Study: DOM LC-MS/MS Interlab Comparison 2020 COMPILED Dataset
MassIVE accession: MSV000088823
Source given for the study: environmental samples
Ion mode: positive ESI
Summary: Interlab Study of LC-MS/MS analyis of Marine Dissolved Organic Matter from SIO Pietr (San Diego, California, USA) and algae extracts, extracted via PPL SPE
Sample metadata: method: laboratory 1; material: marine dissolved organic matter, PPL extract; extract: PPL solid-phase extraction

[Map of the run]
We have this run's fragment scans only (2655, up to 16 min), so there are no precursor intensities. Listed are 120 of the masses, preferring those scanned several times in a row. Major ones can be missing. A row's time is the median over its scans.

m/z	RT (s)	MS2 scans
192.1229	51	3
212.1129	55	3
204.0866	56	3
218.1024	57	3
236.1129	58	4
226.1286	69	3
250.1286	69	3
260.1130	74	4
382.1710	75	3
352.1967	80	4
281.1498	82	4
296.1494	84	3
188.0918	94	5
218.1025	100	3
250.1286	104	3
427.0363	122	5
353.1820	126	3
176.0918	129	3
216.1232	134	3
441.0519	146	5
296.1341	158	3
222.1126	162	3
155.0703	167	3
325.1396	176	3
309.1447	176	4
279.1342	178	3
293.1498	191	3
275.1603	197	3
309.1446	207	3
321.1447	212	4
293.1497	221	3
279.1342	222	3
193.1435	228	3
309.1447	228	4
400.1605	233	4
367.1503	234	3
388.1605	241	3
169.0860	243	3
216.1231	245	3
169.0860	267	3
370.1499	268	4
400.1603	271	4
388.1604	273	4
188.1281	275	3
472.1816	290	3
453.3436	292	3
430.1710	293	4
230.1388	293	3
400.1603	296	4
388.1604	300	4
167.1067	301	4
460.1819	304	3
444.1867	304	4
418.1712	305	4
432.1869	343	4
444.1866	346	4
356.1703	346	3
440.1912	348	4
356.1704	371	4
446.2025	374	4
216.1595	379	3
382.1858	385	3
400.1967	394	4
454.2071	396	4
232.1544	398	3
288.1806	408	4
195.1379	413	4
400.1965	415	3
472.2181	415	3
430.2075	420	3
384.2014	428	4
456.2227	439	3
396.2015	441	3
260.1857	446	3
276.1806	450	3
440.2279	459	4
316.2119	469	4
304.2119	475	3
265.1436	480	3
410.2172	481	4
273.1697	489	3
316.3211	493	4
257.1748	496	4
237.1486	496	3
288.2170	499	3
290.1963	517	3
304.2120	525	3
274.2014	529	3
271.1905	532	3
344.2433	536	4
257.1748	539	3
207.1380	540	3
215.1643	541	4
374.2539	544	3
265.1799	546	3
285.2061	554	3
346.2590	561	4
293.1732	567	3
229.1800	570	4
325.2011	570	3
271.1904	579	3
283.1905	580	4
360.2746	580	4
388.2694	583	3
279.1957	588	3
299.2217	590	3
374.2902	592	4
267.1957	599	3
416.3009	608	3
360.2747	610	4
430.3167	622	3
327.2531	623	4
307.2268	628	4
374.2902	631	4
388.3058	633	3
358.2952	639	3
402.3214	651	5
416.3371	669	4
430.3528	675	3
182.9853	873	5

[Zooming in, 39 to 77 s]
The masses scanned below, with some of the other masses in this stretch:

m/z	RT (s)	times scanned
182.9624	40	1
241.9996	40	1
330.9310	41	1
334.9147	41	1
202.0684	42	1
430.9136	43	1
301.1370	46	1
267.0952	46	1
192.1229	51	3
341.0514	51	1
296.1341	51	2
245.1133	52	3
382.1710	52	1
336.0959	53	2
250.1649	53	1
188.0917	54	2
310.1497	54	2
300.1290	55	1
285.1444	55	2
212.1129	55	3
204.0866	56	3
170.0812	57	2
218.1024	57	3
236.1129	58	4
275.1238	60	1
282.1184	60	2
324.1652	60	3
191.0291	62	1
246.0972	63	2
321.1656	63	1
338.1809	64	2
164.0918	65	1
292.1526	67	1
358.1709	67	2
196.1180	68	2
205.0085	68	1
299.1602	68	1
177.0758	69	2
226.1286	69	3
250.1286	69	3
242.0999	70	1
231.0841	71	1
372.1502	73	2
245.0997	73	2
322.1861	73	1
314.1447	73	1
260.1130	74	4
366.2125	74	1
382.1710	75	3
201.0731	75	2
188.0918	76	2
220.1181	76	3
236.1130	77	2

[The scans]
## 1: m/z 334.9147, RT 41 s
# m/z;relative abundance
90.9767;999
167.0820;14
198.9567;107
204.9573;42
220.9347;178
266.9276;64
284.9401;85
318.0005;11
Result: Reads as inorganic or metal-containing ion. (p = 0.80)

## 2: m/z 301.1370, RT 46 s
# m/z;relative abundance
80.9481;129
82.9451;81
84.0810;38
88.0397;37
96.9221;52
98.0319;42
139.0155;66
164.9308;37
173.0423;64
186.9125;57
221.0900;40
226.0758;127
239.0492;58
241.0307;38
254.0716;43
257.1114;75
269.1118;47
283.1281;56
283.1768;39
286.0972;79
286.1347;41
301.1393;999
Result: Precursor loses CH4O to 269.1118. By mass alone: 88.0397 C3H6NO2+, 84.0810 C5H10N+. Formula: undetermined. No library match.

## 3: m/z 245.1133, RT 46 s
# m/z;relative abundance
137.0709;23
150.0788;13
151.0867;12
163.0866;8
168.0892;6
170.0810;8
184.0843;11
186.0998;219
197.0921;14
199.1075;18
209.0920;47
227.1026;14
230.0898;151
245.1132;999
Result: [M+H]+ of C10H16N2O5, probably Palythine, COC1=C(NCC(=O)O)CC(O)(CO)CC1=N. (p = 0.79). Likely class: Carboxylic acids and derivatives.
Candidates for C10H16N2O5 [M+H]+, with the chance of each:
  0.79 Palythine, COC1=C(NCC(=O)O)CC(O)(CO)CC1=N
  0.21 none of these
Peaks:
  137.0709 = C7H9N2O+ (loss of C3H8O4)
  151.0867 = C8H11N2O+ (loss of C2H6O4)
  197.0921 = C9H13N2O3+ (loss of CH4O2)
  199.1075 = C9H15N2O3+ (loss of CH2O2)
  209.0920 = C10H13N2O3+ (loss of 2 H2O)
  227.1026 = C10H15N2O4+ (loss of H2O)
  230.0898 = C9H14N2O5+•
  245.1132 = precursor

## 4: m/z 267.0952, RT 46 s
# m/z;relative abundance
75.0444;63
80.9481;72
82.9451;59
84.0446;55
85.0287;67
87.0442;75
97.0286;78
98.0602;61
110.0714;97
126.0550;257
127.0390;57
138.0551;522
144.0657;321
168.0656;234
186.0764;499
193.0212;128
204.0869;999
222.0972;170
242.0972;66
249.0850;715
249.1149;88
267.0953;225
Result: [M+Na]+ of C10H16N2O5, probably Palythine, COC1=C(NCC(=O)O)CC(O)(CO)CC1=N. (p = 0.74). Likely class: Carboxylic acids and derivatives. This ion alone may not settle the call.
Peaks:
  75.0444 = C3H7O2+ (loss of C7H9N2NaO3)
  84.0446 = C4H6NO+ (loss of C6H10NNaO4)
  85.0287 = C4H5O2+ (loss of C6H11N2NaO3)
  87.0442 = C4H7O2+ (loss of C6H9N2NaO3)
  97.0286 = C5H5O2+ (loss of C5H11N2NaO3)
  98.0602 = C5H8NO+ (loss of C5H8NNaO4)
  126.0550 = C6H8NO2+ (loss of C4H8NNaO3)
  127.0390 = C6H7O3+ (loss of C4H9N2NaO2)
  138.0551 = C7H8NO2+ (loss of C3H8NNaO3)
  144.0657 = C6H10NO3+ (loss of C4H6NNaO2)
  168.0656 = C8H10NO3+ (loss of C2H6NNaO2)
  186.0764 = C8H12NO4+ (loss of C2H4NNaO)
  193.0212 = C6H6N2NaO4+ (loss of C4H10O)
  204.0869 = C8H14NO5+ (loss of C2H2NNa)
  249.0850 = C10H14N2NaO4+ (loss of H2O)
  267.0953 = precursor

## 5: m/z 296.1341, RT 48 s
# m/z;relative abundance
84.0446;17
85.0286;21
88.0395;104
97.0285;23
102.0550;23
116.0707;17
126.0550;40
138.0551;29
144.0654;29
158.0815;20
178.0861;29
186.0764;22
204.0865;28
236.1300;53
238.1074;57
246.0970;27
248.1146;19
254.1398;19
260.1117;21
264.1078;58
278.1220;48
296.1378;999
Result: Precursor loses CH4O to 264.1078, C6H12O6 to 116.0707. By mass alone: 158.0815 C7H12NO3+, 144.0654 C6H10NO3+, 116.0707 C5H10NO2+, 102.0550 C4H8NO2+, 88.0395 C3H6NO2+, 85.0286 C4H5O2+, 84.0446 C4H6NO+. Formula: undetermined. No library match.

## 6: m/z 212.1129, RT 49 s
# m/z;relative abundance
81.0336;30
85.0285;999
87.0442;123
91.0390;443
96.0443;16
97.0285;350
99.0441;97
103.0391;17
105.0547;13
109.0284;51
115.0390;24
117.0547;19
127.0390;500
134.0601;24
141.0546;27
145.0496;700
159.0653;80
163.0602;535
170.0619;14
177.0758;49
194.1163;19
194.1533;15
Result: [M+NH4]+ of C7H14O6; a weak lead is Methyl beta-galactoside, COC1OC(CO)C(O)C(O)C1O or something close to it. (p = 0.51). Likely class: Organooxygen compounds.
Peaks:
  85.0285 = C4H5O2+
  87.0442 = C4H7O2+
  91.0390 = C3H7O3+ (loss of C4H11NO3)
  97.0285 = C5H5O2+
  99.0441 = C5H7O2+
  109.0284 = C6H5O2+
  127.0390 = C6H7O3+
  145.0496 = C6H9O4+
  159.0653 = C7H11O4+ (loss of 2 H2O + NH3)
  163.0602 = C6H11O5+
  177.0758 = C7H13O5+ (loss of H2O + NH3)

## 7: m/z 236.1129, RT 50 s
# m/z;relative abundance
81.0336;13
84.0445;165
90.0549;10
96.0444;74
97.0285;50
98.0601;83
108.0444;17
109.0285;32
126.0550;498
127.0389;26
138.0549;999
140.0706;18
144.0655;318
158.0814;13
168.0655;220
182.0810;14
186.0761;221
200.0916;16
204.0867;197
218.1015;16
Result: Likely Methyl 2-acetamido-2-deoxy-glucopyranoside, COC1OC(CO)C(O)C(O)C1NC(C)=O or a close isomer (C9H17NO6, [M+H]+). (p = 0.78). Likely class: Organooxygen compounds.
Peaks:
  84.0445 = C4H6NO+ (loss of C5H12O5)
  96.0444 = C5H6NO+
  97.0285 = C5H5O2+
  98.0601 = C5H8NO+ (loss of C4H10O5)
  126.0550 = C6H8NO2+
  138.0549 = C7H8NO2+
  144.0655 = C6H10NO3+ (loss of C3H8O3)
  168.0655 = C8H10NO3+
  186.0761 = C8H12NO4+
  204.0867 = C8H14NO5+ (loss of CH4O)

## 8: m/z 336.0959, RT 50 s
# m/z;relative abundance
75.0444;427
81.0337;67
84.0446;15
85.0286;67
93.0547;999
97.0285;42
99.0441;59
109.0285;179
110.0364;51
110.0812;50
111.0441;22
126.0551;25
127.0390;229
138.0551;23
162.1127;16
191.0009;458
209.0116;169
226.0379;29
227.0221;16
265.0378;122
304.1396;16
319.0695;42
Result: [M+NH4]+ of C9H18O10S; a weak lead is O=S(=O)(O)CC1OC(OCC(O)CO)C(O)C(O)C1O or something close to it. (p = 0.68). Likely class: Glycerolipids.
Peaks:
  75.0444 = C3H7O2+
  81.0337 = C5H5O+
  85.0286 = C4H5O2+
  93.0547 = C3H9O3+
  97.0285 = C5H5O2+
  99.0441 = C5H7O2+
  109.0285 = C6H5O2+
  127.0390 = C6H7O3+
  191.0009 = C6H7O5S+
  209.0116 = C6H9O6S+
  265.0378 = C9H13O7S+
  319.0695 = C9H19O10S+ (loss of NH3)

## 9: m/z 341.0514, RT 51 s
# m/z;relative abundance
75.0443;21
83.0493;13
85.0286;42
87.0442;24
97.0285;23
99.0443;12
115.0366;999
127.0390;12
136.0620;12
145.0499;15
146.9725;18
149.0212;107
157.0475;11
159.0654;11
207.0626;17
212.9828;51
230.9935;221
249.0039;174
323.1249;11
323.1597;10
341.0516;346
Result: Elutes with scan 8, and together they fit one molecule, C9H18O10S, as [M+NH4]+ there and [M+Na]+ here. Likely O=S(=O)(O)CC1OC(OCC(O)CO)C(O)C(O)C1O or a close isomer (C9H18O10S, [M+Na]+). (p = 0.70). Likely class: Glycerolipids.
Peaks:
  85.0286 = C4H5O2+
  115.0366 = C3H8NaO3+
  249.0039 = C6H10NaO7S+ (loss of C3H8O3)
  341.0516 = precursor

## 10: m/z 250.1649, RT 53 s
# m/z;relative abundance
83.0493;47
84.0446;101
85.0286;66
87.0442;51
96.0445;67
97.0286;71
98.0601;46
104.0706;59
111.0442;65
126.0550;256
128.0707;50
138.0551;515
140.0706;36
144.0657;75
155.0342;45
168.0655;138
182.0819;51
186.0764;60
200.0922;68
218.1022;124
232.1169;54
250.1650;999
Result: By mass alone: 104.0706 C4H10NO2+, 87.0442 C4H7O2+. Formula: undetermined. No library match.

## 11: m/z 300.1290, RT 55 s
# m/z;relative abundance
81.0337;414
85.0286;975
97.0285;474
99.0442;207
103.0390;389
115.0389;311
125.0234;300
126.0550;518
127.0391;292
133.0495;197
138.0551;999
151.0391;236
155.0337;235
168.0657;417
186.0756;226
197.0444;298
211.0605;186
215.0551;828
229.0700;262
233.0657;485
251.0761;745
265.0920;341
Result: Ion formula probably C10H22NO9+. (p = 0.52).
Peaks:
  81.0337 = C5H5O+
  85.0286 = C4H5O2+
  97.0285 = C5H5O2+
  99.0442 = C5H7O2+
  103.0390 = C4H7O3+ (loss of C6H15NO6)
  115.0389 = C5H7O3+
  125.0234 = C6H5O3+
  126.0550 = C6H8NO2+
  127.0391 = C6H7O3+
  133.0495 = C5H9O4+ (loss of C5H13NO5)
  138.0551 = C7H8NO2+
  151.0391 = C8H7O3+
  155.0337 = C7H7O4+
  168.0657 = C8H10NO3+
  186.0756 = C8H12NO4+
  197.0444 = C9H9O5+
  211.0605 = C10H11O5+
  215.0551 = C9H11O6+
  229.0700 = C10H13O6+
  233.0657 = C9H13O7+
  251.0761 = C9H15O8+
  265.0920 = C10H17O8+ (loss of H2O + NH3)

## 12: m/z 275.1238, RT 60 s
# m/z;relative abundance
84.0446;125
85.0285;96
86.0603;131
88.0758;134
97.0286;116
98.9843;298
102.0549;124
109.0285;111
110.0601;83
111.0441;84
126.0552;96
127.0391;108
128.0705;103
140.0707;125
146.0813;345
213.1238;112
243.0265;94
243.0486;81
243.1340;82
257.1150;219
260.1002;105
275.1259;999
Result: Precursor loses C5H7NO3 to 146.0813. By mass alone: 146.0813 C6H12NO3+, 140.0707 C7H10NO2+, 128.0705 C6H10NO2+, 127.0391 C6H7O3+, 126.0552 C6H8NO2+, 111.0441 C6H7O2+, 110.0601 C6H8NO+, 109.0285 C6H5O2+, 102.0549 C4H8NO2+, 97.0286 C5H5O2+, 88.0758 C4H10NO+, 86.0603 C4H8NO+, 85.0285 C4H5O2+, 84.0446 C4H6NO+. Formula: undetermined. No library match.

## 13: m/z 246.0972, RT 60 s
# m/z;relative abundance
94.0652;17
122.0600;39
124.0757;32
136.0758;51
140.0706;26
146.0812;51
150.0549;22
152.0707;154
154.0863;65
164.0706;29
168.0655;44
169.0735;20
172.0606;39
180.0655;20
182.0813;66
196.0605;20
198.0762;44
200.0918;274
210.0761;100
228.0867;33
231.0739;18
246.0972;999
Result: Tentatively Mycosporine glycine, COC1=C(NCC(=O)O)CC(O)(CO)CC1=O (C10H15NO6, [M+H]+). (p = 0.53). Likely class: Carboxylic acids and derivatives.
Candidates for C10H15NO6 [M+H]+, with the chance of each:
  0.53 Mycosporine glycine, COC1=C(NCC(=O)O)CC(O)(CO)CC1=O
  0.47 none of these
Peaks:
  94.0652 = C6H8N+ (loss of C4H8O6)
  122.0600 = C7H8NO+ (loss of C3H8O5)
  124.0757 = C7H10NO+ (loss of C3H6O5)
  136.0758 = C8H10NO+ (loss of C2H6O5)
  140.0706 = C7H10NO2+ (loss of C3H6O4)
  146.0812 = C6H12NO3+ (loss of C4H4O3)
  150.0549 = C8H8NO2+
  152.0707 = C8H10NO2+ (loss of C2H6O4)
  154.0863 = C8H12NO2+ (loss of C2H4O4)
  164.0706 = C9H10NO2+
  168.0655 = C8H10NO3+ (loss of C2H6O3)
  172.0606 = C7H10NO4+ (loss of C3H6O2)
  180.0655 = C9H10NO3+
  182.0813 = C9H12NO3+ (loss of CH2O2 + H2O)
  196.0605 = C9H10NO4+
  198.0762 = C9H12NO4+ (loss of CH4O2)
  200.0918 = C9H14NO4+ (loss of CH2O2)
  210.0761 = C10H12NO4+ (loss of 2 H2O)
  228.0867 = C10H14NO5+ (loss of H2O)
  246.0972 = precursor

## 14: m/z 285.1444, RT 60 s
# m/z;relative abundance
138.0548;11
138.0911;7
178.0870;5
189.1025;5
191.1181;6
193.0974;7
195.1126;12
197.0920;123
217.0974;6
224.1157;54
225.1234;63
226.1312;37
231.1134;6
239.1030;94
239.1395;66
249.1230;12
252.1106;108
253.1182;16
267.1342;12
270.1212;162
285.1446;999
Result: [M+H]+ of C13H20N2O5, probably Palythene, CC=CNC1=C(OC)C(=NCC(=O)O)CC(O)(CO)C1. (p = 0.76). Likely class: Carboxylic acids and derivatives.
Candidates for C13H20N2O5 [M+H]+, with the chance of each:
  0.76 Palythene, CC=CNC1=C(OC)C(=NCC(=O)O)CC(O)(CO)C1
  0.24 none of these
Peaks:
  138.0548 = C7H8NO2+ (loss of C6H13NO3)
  138.0911 = C8H12NO+ (loss of C5H9NO4)
  193.0974 = C10H13N2O2+ (loss of C3H8O3)
  195.1126 = C10H15N2O2+ (loss of C3H6O3)
  197.0920 = C9H13N2O3+ (loss of C4H8O2)
  224.1157 = C11H16N2O3+•
  225.1234 = C11H17N2O3+ (*N=C1CC(O)(CO)CC(NC=CC)=C1OC)
  226.1312 = C11H18N2O3+•
  239.1030 = C11H15N2O4+ (loss of C2H6O)
  239.1395 = C12H19N2O3+ (loss of CH2O2)
  249.1230 = C13H17N2O3+ (loss of 2 H2O)
  252.1106 = C12H16N2O4+•
  253.1182 = C12H17N2O4+ (loss of CH4O)
  267.1342 = C13H19N2O4+ (loss of H2O)
  270.1212 = C12H18N2O5+•
  285.1446 = precursor

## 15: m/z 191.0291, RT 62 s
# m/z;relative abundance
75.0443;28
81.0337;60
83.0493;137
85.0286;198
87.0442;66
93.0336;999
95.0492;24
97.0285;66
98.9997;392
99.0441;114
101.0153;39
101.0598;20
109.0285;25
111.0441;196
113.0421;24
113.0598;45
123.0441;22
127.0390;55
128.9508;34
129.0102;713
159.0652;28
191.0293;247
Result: Formula candidates: C7H12O2PS+, score 0.20. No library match.

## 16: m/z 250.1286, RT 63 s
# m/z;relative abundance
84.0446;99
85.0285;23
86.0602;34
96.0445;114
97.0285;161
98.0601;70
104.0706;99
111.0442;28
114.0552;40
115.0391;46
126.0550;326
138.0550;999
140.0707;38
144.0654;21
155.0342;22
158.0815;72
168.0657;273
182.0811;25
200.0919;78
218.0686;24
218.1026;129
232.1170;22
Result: [M+H]+ of C10H19NO6; a weak lead is COC1OC(CO)C(OC)C(O)C1NC(C)=O or something close to it. (p = 0.50). Likely class: Organooxygen compounds.
Peaks:
  84.0446 = C4H6NO+ (loss of C6H14O5)
  96.0445 = C5H6NO+
  97.0285 = C5H5O2+
  98.0601 = C5H8NO+ (loss of C5H12O5)
  104.0706 = C4H10NO2+ (loss of C6H10O4)
  115.0391 = C5H7O3+ (loss of C5H13NO3)
  126.0550 = C6H8NO2+
  138.0550 = C7H8NO2+
  158.0815 = C7H12NO3+ (loss of C3H8O3)
  168.0657 = C8H10NO3+
  200.0919 = C9H14NO4+
  218.1026 = C9H16NO5+ (loss of CH4O)

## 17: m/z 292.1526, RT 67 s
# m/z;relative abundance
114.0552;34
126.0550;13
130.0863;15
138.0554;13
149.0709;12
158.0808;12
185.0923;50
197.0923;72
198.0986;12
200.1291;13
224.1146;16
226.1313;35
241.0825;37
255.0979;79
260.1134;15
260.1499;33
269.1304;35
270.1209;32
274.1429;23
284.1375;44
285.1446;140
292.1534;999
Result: Precursor loses H2O to 274.1429. By mass alone: 138.0554 C7H8NO2+, 130.0863 C6H12NO2+, 126.0550 C6H8NO2+, 114.0552 C5H8NO2+. Formula: undetermined. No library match.

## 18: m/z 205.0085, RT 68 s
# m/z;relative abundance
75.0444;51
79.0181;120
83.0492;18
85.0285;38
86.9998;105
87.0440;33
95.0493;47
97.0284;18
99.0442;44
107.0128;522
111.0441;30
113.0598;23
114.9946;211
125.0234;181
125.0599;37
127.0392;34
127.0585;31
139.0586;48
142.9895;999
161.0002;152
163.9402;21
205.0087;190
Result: Probably not a sample metabolite as such: calcium adduct ion, CaC5H11NO3S+. (p = 0.60)

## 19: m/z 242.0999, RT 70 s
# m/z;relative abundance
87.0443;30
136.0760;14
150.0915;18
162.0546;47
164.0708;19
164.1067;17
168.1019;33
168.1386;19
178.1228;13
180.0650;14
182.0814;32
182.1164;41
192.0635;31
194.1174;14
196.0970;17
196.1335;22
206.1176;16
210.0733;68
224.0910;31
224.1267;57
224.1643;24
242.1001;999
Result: Ion formula probably C9H17NNaO5+. A better scan would help confirm this.

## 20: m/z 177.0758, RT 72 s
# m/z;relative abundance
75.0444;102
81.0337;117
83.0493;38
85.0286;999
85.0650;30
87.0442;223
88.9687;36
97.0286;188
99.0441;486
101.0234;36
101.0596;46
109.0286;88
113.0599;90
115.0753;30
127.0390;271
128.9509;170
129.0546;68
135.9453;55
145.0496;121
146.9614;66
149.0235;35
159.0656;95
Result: Composition C7H13O5+; not identified further. May be an in-source fragment. (p = 1.00).
Peaks:
  75.0444 = C3H7O2+ (loss of C4H6O3)
  81.0337 = C5H5O+
  85.0286 = C4H5O2+ (loss of C3H8O3)
  87.0442 = C4H7O2+ (loss of C3H6O3)
  97.0286 = C5H5O2+
  99.0441 = C5H7O2+ (loss of C2H6O3)
  101.0596 = C5H9O2+ (loss of C2H4O3)
  109.0286 = C6H5O2+
  113.0599 = C6H9O2+ (loss of CH2O2 + H2O)
  127.0390 = C6H7O3+
  129.0546 = C6H9O3+ (loss of CH4O2)
  145.0496 = C6H9O4+ (loss of CH4O)
  159.0656 = C7H11O4+ (loss of H2O)

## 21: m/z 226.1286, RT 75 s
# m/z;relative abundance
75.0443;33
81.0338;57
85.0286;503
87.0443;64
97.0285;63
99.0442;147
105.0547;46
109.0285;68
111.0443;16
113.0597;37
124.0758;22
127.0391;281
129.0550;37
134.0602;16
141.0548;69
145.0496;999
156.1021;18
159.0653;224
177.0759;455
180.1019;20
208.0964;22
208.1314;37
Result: Ion C8H20NO6+, likely [M+NH4]+ of C8H16O6; structure open. (p = 0.99). Likely class: Organooxygen compounds.
Peaks:
  81.0338 = C5H5O+
  85.0286 = C4H5O2+
  87.0443 = C4H7O2+
  97.0285 = C5H5O2+
  99.0442 = C5H7O2+
  105.0547 = C4H9O3+ (loss of C4H11NO3)
  109.0285 = C6H5O2+
  127.0391 = C6H7O3+
  141.0548 = C7H9O3+
  145.0496 = C6H9O4+
  159.0653 = C7H11O4+
  177.0759 = C7H13O5+

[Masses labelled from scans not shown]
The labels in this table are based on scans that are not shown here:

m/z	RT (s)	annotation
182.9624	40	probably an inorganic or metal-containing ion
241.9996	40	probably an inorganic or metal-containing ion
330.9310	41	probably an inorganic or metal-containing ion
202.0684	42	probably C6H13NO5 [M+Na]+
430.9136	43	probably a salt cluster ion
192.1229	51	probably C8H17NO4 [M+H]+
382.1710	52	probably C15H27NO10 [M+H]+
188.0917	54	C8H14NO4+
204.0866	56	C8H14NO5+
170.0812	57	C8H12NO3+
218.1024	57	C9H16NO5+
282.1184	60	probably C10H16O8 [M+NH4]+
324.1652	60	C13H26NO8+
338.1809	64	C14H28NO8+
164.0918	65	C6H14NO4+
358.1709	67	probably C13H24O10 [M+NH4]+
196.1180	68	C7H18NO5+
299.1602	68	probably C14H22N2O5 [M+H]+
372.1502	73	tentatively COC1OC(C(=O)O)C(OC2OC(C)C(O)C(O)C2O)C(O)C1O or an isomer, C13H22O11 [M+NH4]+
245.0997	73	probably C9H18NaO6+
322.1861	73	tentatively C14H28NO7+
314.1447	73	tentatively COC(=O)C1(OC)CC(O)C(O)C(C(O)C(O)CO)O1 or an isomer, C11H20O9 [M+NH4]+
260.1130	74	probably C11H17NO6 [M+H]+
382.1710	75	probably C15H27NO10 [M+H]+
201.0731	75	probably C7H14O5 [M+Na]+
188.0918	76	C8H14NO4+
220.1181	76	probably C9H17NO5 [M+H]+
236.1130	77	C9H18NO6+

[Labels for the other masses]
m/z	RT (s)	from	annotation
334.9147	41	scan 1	probably an inorganic or metal-containing ion
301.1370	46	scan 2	no label
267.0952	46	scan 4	likely Palythine, C10H16N2O5 [M+Na]+
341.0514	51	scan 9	likely O=S(=O)(O)CC1OC(OCC(O)CO)C(O)C(O)C1O or an isomer, C9H18O10S [M+Na]+
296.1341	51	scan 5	no label
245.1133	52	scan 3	likely Palythine, C10H16N2O5 [M+H]+
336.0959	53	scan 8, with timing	probably [M+NH4]+ of the molecule that gives 341.0514 (likely O=S(=O)(O)CC1OC(OCC(O)CO)C(O)C(O)C1O or an isomer)
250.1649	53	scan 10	no label
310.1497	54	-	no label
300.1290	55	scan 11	tentatively C10H22NO9+
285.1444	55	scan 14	likely Palythene, C13H20N2O5 [M+H]+
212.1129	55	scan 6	tentatively Methyl beta-galactoside or an isomer, C7H14O6 [M+NH4]+
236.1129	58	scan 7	likely Methyl 2-acetamido-2-deoxy-glucopyranoside or an isomer, C9H17NO6 [M+H]+
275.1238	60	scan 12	no label
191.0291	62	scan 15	no label
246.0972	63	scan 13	tentatively Mycosporine glycine, C10H15NO6 [M+H]+
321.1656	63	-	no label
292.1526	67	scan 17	no label
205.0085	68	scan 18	probably a calcium adduct ion
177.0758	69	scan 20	C7H13O5+
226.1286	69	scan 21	probably C8H16O6 [M+NH4]+
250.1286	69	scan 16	tentatively COC1OC(CO)C(OC)C(O)C1NC(C)=O or an isomer, C10H19NO6 [M+H]+
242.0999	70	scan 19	tentatively C9H17NNaO5+
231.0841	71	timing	probably [M+Na]+ of the molecule that gives 226.1286 (C8H16O6)
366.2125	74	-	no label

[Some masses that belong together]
- At 51 s, 2 masses probably come from one molecule, likely O=S(=O)(O)CC1OC(OCC(O)CO)C(O)C(O)C1O or an isomer (C9H18O10S): 341.0514 [M+Na]+ and 336.0959 [M+NH4]+.
- At 69 s, 2 masses probably come from one molecule, C8H16O6: 226.1286 [M+NH4]+ and 231.0841 [M+Na]+.